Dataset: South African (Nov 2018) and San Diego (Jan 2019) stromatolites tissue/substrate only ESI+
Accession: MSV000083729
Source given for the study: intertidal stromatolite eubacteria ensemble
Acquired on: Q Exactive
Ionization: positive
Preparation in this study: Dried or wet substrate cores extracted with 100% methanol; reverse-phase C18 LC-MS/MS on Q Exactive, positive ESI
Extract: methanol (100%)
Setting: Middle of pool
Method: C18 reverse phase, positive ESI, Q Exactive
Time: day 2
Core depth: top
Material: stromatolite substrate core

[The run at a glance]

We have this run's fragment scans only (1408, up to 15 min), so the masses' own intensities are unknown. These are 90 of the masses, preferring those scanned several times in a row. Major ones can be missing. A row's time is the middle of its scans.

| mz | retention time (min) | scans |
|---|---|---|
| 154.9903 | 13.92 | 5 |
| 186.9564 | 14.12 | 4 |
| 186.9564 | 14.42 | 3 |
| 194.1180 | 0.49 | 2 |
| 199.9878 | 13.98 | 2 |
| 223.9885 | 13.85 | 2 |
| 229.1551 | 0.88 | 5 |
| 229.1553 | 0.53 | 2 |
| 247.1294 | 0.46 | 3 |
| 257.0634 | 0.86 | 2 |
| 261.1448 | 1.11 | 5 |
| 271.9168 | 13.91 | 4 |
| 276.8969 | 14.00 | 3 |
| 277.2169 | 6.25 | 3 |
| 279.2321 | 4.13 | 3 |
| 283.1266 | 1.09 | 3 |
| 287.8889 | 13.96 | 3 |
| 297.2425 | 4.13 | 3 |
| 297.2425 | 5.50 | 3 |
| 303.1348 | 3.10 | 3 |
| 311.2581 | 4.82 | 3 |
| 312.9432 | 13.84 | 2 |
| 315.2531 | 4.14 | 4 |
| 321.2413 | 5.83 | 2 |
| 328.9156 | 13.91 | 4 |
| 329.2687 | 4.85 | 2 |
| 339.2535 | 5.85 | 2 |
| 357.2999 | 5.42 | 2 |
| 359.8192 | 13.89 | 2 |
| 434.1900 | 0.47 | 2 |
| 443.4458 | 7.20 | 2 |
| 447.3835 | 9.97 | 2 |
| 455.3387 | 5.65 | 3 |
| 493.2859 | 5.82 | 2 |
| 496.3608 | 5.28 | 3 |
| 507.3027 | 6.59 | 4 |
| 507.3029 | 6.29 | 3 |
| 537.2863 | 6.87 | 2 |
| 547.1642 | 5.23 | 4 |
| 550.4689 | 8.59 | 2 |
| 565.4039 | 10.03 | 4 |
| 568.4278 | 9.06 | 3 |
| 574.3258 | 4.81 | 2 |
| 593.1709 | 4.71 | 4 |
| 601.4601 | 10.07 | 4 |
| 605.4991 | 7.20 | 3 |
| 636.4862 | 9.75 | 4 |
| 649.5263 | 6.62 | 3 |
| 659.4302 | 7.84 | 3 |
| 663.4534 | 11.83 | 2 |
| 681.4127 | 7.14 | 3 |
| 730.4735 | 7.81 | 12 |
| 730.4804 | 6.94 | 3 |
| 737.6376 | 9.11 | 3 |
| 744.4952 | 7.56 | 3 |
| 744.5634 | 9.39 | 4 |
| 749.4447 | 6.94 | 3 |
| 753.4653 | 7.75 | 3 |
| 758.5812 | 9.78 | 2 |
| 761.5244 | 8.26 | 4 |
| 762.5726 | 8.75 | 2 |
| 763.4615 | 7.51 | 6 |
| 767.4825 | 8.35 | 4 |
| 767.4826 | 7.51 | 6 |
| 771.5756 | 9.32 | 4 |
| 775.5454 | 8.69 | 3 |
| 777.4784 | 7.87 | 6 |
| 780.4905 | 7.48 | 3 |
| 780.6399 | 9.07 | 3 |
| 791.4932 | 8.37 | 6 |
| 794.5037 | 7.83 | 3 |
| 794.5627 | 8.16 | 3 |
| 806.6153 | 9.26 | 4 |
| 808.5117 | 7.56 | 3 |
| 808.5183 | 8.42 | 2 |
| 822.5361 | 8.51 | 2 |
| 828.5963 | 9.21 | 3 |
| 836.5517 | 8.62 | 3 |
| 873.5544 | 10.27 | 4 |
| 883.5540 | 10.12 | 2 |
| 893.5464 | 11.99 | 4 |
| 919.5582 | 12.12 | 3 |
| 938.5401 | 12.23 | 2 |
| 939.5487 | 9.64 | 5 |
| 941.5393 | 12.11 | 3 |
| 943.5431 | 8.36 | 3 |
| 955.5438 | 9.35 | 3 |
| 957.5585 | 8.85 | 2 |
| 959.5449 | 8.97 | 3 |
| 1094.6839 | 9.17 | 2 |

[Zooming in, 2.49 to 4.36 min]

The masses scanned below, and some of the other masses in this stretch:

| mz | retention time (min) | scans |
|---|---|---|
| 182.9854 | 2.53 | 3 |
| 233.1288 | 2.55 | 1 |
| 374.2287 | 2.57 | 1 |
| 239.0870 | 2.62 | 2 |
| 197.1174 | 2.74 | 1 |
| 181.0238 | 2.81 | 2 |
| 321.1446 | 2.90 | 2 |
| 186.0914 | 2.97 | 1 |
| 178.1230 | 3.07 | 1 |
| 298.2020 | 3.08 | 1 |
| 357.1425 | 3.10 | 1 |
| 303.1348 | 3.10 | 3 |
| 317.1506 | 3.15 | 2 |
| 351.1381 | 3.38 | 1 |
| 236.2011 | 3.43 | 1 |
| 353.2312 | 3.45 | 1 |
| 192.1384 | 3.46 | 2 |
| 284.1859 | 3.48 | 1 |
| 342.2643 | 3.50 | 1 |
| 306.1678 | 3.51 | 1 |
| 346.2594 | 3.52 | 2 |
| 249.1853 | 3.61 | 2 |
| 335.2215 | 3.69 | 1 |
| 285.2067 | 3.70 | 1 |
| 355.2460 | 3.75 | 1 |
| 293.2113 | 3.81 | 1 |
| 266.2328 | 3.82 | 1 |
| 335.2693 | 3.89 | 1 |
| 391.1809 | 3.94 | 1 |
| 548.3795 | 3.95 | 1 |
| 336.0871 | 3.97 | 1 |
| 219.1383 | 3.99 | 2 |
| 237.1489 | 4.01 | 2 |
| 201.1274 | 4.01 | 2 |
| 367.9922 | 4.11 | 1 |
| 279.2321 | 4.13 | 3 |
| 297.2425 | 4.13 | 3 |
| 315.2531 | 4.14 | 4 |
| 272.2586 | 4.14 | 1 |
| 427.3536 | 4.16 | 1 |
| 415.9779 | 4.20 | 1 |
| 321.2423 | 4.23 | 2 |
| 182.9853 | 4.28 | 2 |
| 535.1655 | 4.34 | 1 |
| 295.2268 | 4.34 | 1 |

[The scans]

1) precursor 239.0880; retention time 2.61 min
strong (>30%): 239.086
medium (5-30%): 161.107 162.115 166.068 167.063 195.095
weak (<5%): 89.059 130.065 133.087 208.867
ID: Low-mass fragments fit 89.059 C4H9O2+. No confident formula. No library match.

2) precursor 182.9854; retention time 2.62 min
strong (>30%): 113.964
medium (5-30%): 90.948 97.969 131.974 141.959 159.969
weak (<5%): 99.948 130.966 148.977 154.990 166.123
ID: Likely inorganic or metal-containing ion. Confidence 0.80.

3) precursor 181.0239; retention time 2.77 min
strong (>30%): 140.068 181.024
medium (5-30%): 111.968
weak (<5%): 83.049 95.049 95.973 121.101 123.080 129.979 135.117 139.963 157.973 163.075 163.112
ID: No confident formula. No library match.

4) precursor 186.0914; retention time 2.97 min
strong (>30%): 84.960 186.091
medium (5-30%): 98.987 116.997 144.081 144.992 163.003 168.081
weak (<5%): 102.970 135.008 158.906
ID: Ion formula probably C12H12NO+. This ion alone may not settle the call.

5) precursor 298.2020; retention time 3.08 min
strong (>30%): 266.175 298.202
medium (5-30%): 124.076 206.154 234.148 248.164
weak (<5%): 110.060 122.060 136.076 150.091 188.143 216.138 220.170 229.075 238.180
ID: Ion C16H28NO4+, likely [M+H]+ of C16H27NO4; structure open. Confidence 0.89.
Peak assignments:
  298.202 C16H28NO4+ (precursor)
  266.175 C15H24NO3+ (CH4O lost)
  248.164 C15H22NO2+
  234.148 C14H20NO2+
  206.154 C13H20NO+ (C3H8O3 lost)
  124.076 C7H10NO+
  110.060 C6H8NO+

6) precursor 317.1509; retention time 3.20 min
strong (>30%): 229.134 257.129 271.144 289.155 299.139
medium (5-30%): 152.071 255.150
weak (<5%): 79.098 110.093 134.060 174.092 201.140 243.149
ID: Ion C17H21N2O4+, likely [M+H]+ of C17H20N2O4; structure open. Confidence 0.86.
Structure candidates for C17H20N2O4 [M+H]+, most likely first:
  CCC1=C(C)C(=O)NC1=Cc1[nH]c(C=O)c(CCC(=O)O)c1C (in silico) (11%)
  CCC1=C(C)C(=Cc2[nH]c(C=O)c(CCC(=O)O)c2C)NC1=O (in silico) (5%)
  something else (84%)
Peak assignments:
  299.139 C17H19N2O3+ (H2O lost)
  289.155 C16H21N2O3+ (CO lost)
  271.144 C16H19N2O2+ (CH2O2 lost)
  257.129 C15H17N2O2+ (C2H4O2 lost)
  255.150 C16H19N2O+ (CH2O3 lost)
  243.149 C15H19N2O+ (C2H2O3 lost)
  229.134 C14H17N2O+ (C3H4O3 lost)
  152.071 C8H10NO2+
  134.060 C8H8NO+

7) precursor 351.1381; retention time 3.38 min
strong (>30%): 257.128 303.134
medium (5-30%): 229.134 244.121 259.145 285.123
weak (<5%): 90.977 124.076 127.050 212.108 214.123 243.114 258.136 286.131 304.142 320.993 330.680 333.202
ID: Precursor loses CH4S to 303.134. Tentative formulas, best first: C17H23N2O4S+ 0.44. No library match.

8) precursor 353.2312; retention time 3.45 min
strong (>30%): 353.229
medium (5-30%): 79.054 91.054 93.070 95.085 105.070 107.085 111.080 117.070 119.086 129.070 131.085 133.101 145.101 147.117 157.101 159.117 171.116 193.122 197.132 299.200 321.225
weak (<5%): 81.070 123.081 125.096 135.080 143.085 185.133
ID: Ion formula probably C18H34NaO5+. This ion alone may not settle the call. Confidence 0.69.
Peak assignments:
  353.229 C18H34NaO5+ (precursor)
  197.132 C15H17+
  193.122 C12H17O2+
  185.133 C14H17+
  171.116 C13H15+
  159.117 C12H15+
  157.101 C12H13+
  147.117 C11H15+
  145.101 C11H13+
  143.085 C11H11+
  135.080 C9H11O+
  133.101 C10H13+
  131.085 C10H11+
  129.070 C10H9+
  125.096 C8H13O+
  123.081 C8H11O+
  119.086 C9H11+
  117.070 C9H9+
  111.080 C7H11O+
  107.085 C8H11+
  105.070 C8H9+
  95.085 C7H11+
  93.070 C7H9+
  91.054 C7H7+
  81.070 C6H9+
  79.054 C6H7+

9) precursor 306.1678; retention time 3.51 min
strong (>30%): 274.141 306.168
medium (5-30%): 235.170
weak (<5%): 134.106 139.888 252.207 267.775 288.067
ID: Ion C15H25NNaO4+, likely [M+Na]+ of C15H25NO4; structure open. Confidence 0.82.
Peak assignments:
  306.168 C15H25NNaO4+ (precursor)
  274.141 C14H21NNaO3+ (CH4O lost)
  235.170 C15H23O2+ (H2NNaO2 lost)

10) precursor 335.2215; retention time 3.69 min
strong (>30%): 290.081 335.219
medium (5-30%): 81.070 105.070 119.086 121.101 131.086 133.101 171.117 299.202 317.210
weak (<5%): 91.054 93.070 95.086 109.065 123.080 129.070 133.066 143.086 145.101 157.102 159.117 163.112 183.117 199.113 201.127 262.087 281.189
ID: Low-mass fragments fit 171.117 C13H15+, 133.101 C10H13+, 131.086 C10H11+, 121.101 C9H13+, 119.086 C9H11+, 105.070 C8H9+, 81.070 C6H9+. No confident formula. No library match.

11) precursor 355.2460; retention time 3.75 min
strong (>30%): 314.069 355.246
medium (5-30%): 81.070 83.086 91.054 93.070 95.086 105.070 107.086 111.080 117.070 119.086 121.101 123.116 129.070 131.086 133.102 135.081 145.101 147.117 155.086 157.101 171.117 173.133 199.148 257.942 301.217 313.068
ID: Ion C18H36NaO5+, likely [M+Na]+ of C18H36O5; structure open. This ion alone may not settle the call. Confidence 0.84.
Peak assignments:
  355.246 C18H36NaO5+ (precursor)
  199.148 C15H19+
  173.133 C13H17+
  171.117 C13H15+
  157.101 C12H13+
  147.117 C11H15+
  145.101 C11H13+
  135.081 C9H11O+
  133.102 C10H13+
  131.086 C10H11+
  129.070 C10H9+
  123.116 C9H15+
  121.101 C9H13+
  119.086 C9H11+
  117.070 C9H9+
  111.080 C7H11O+
  107.086 C8H11+
  105.070 C8H9+
  95.086 C7H11+
  93.070 C7H9+
  91.054 C7H7+
  83.086 C6H11+
  81.070 C6H9+

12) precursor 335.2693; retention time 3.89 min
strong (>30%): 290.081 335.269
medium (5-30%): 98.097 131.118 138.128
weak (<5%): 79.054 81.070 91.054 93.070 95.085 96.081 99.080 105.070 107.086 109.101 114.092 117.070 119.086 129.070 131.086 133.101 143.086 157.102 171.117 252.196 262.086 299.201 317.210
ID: Low-mass fragments fit 171.117 C13H15+, 138.128 C9H16N+, 131.118 C6H15N2O+, 131.086 C10H11+, 129.070 C10H9+, 114.092 C6H12NO+, 107.086 C8H11+, 105.070 C8H9+, 98.097 C6H12N+, 96.081 C6H10N+, 95.085 C7H11+, 93.070 C7H9+, 91.054 C7H7+, 81.070 C6H9+, 79.054 C6H7+. No confident formula. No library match.

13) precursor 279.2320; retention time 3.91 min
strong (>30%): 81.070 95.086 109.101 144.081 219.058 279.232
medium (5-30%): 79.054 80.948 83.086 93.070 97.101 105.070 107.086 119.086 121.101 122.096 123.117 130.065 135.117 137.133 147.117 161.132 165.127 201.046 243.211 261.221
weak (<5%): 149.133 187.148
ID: Likely the lipid FA 18:3 (C18H30O2, [M+H]+). Confidence 0.79.
Peak assignments:
  279.232 C18H31O2+ (precursor)
  261.221 C18H29O+ (H2O lost)
  243.211 C18H27+ (2 H2O lost)
  165.127 C11H17O+
  161.132 C12H17+
  149.133 C11H17+
  147.117 C11H15+
  137.133 C10H17+
  135.117 C10H15+
  123.117 C9H15+
  121.101 C9H13+
  119.086 C9H11+
  109.101 C8H13+
  107.086 C8H11+
  105.070 C8H9+
  97.101 C7H13+
  95.086 C7H11+
  93.070 C7H9+
  83.086 C6H11+
  81.070 C6H9+
  79.054 C6H7+

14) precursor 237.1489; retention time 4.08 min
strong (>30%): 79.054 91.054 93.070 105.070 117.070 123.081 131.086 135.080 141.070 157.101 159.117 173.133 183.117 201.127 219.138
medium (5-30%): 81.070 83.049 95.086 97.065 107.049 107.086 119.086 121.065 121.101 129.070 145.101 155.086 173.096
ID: Precursor loses H2O to 219.138, 2 H2O to 201.127, 3 H2O to 183.117, CH2O2 + H2O to 173.133. Low-mass fragments fit 173.133 C13H17+, 159.117 C12H15+, 145.101 C11H13+, 135.080 C9H11O+, 131.086 C10H11+, 123.081 C8H11O+, 121.101 C9H13+, 119.086 C9H11+, 117.070 C9H9+, 107.086 C8H11+, 107.049 C7H7O+, 105.070 C8H9+, 97.065 C6H9O+, 95.086 C7H11+, 93.070 C7H9+, 91.054 C7H7+, 83.049 C5H7O+, 81.070 C6H9+, 79.054 C6H7+. No confident formula. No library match.

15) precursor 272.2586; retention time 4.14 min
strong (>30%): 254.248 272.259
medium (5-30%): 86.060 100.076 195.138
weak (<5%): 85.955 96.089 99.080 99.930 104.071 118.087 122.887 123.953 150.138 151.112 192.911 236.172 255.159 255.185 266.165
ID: Ion C16H34NO2+, likely [M+H]+ of C16H33NO2; structure open. Confidence 0.79.
Structure candidates for C16H33NO2 [M+H]+, most likely first:
  CCCCCCCCCCCCN1CCOC(O)C1 (in silico) (11%)
  something else (89%)
Peak assignments:
  272.259 C16H34NO2+ (precursor)
  254.248 C16H32NO+ (H2O lost)
  100.076 C5H10NO+
  86.060 C4H8NO+

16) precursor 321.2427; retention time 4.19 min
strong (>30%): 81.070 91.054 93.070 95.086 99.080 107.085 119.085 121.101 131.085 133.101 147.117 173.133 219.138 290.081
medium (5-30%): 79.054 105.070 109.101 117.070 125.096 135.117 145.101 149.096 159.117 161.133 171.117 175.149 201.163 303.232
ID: Ion C20H33O3+, likely [M+H]+ of C20H32O3; structure open. Confidence 0.75.
Peak assignments:
  303.232 C20H31O2+ (H2O lost)
  219.138 C14H19O2+
  175.149 C13H19+
  173.133 C13H17+
  171.117 C13H15+
  161.133 C12H17+
  159.117 C12H15+
  149.096 C10H13O+
  147.117 C11H15+
  145.101 C11H13+
  135.117 C10H15+
  133.101 C10H13+
  131.085 C10H11+
  125.096 C8H13O+
  121.101 C9H13+
  119.085 C9H11+
  117.070 C9H9+
  109.101 C8H13+
  107.085 C8H11+
  105.070 C8H9+
  99.080 C6H11O+
  95.086 C7H11+
  93.070 C7H9+
  91.054 C7H7+
  81.070 C6H9+
  79.054 C6H7+

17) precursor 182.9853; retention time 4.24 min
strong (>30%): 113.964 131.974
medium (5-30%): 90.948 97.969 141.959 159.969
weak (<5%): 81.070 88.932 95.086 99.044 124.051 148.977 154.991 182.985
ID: Likely inorganic or metal-containing ion. Confidence 0.80.

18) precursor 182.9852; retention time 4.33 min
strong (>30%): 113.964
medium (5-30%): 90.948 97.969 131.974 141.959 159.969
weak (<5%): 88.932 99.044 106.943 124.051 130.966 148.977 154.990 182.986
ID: Likely inorganic or metal-containing ion. Confidence 0.80.

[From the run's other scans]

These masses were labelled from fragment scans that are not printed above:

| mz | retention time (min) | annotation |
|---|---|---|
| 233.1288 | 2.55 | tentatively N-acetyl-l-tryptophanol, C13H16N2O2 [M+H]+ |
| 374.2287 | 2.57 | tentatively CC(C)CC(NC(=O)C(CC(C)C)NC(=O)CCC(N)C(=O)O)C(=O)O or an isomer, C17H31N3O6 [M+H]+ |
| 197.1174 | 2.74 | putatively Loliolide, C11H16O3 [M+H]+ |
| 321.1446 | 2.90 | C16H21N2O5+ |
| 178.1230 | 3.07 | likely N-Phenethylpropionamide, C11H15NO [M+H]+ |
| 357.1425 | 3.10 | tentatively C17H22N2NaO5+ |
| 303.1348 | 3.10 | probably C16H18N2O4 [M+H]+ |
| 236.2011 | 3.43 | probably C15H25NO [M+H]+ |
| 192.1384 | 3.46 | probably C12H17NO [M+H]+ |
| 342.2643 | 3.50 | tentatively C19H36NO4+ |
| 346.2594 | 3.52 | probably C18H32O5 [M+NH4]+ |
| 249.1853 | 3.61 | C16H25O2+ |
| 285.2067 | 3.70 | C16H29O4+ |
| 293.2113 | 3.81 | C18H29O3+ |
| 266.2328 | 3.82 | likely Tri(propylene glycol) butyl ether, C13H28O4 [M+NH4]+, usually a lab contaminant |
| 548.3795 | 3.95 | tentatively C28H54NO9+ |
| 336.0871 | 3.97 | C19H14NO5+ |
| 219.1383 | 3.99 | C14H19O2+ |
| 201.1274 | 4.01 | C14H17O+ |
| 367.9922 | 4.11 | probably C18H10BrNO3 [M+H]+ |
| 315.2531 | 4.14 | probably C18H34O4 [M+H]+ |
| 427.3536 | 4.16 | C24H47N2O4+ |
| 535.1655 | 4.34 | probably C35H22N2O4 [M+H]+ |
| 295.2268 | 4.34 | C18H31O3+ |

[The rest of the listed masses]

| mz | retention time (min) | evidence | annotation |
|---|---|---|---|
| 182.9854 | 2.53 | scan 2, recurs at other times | probably an inorganic or metal-containing ion (perhaps background, or a peak's tail) |
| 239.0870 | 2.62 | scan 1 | unlabelled |
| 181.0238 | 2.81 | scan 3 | unlabelled |
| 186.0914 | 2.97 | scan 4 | tentatively C12H12NO+ |
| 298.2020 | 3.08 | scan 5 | probably C16H27NO4 [M+H]+ |
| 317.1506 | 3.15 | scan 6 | probably C17H20N2O4 [M+H]+ |
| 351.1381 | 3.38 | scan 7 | unlabelled |
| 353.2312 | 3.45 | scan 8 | tentatively C18H34NaO5+ |
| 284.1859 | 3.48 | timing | probably [M+H]+ of the molecule that gives 306.1678 (C15H25NO4) |
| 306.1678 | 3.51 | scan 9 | probably C15H25NO4 [M+Na]+ |
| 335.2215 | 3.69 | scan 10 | unlabelled |
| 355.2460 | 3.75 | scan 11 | probably C18H36O5 [M+Na]+ |
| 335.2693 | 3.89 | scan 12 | unlabelled |
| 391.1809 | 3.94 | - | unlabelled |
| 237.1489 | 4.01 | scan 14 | unlabelled |
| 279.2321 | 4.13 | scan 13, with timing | likely FA 18:3, C18H30O2 [M+H]+, though it may just be [M+H-2H2O]+ of the molecule that gives 315.2531 (C18H34O4) |
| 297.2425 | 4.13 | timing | probably [M+H-H2O]+ of the molecule that gives 315.2531 (C18H34O4) |
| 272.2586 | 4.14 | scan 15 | probably C16H33NO2 [M+H]+ |
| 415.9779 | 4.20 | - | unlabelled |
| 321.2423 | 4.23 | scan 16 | probably C20H32O3 [M+H]+ |
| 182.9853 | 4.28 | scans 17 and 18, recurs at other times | probably an inorganic or metal-containing ion (perhaps background, or a peak's tail) |

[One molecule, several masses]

- At 3.51 min, 2 masses probably come from one molecule, C15H25NO4: 306.1678 [M+Na]+ and 284.1859 [M+H]+.
- At 4.14 min, 2 masses probably come from one molecule, C18H34O4: 315.2531 [M+H]+ and 297.2425 [M+H-H2O]+.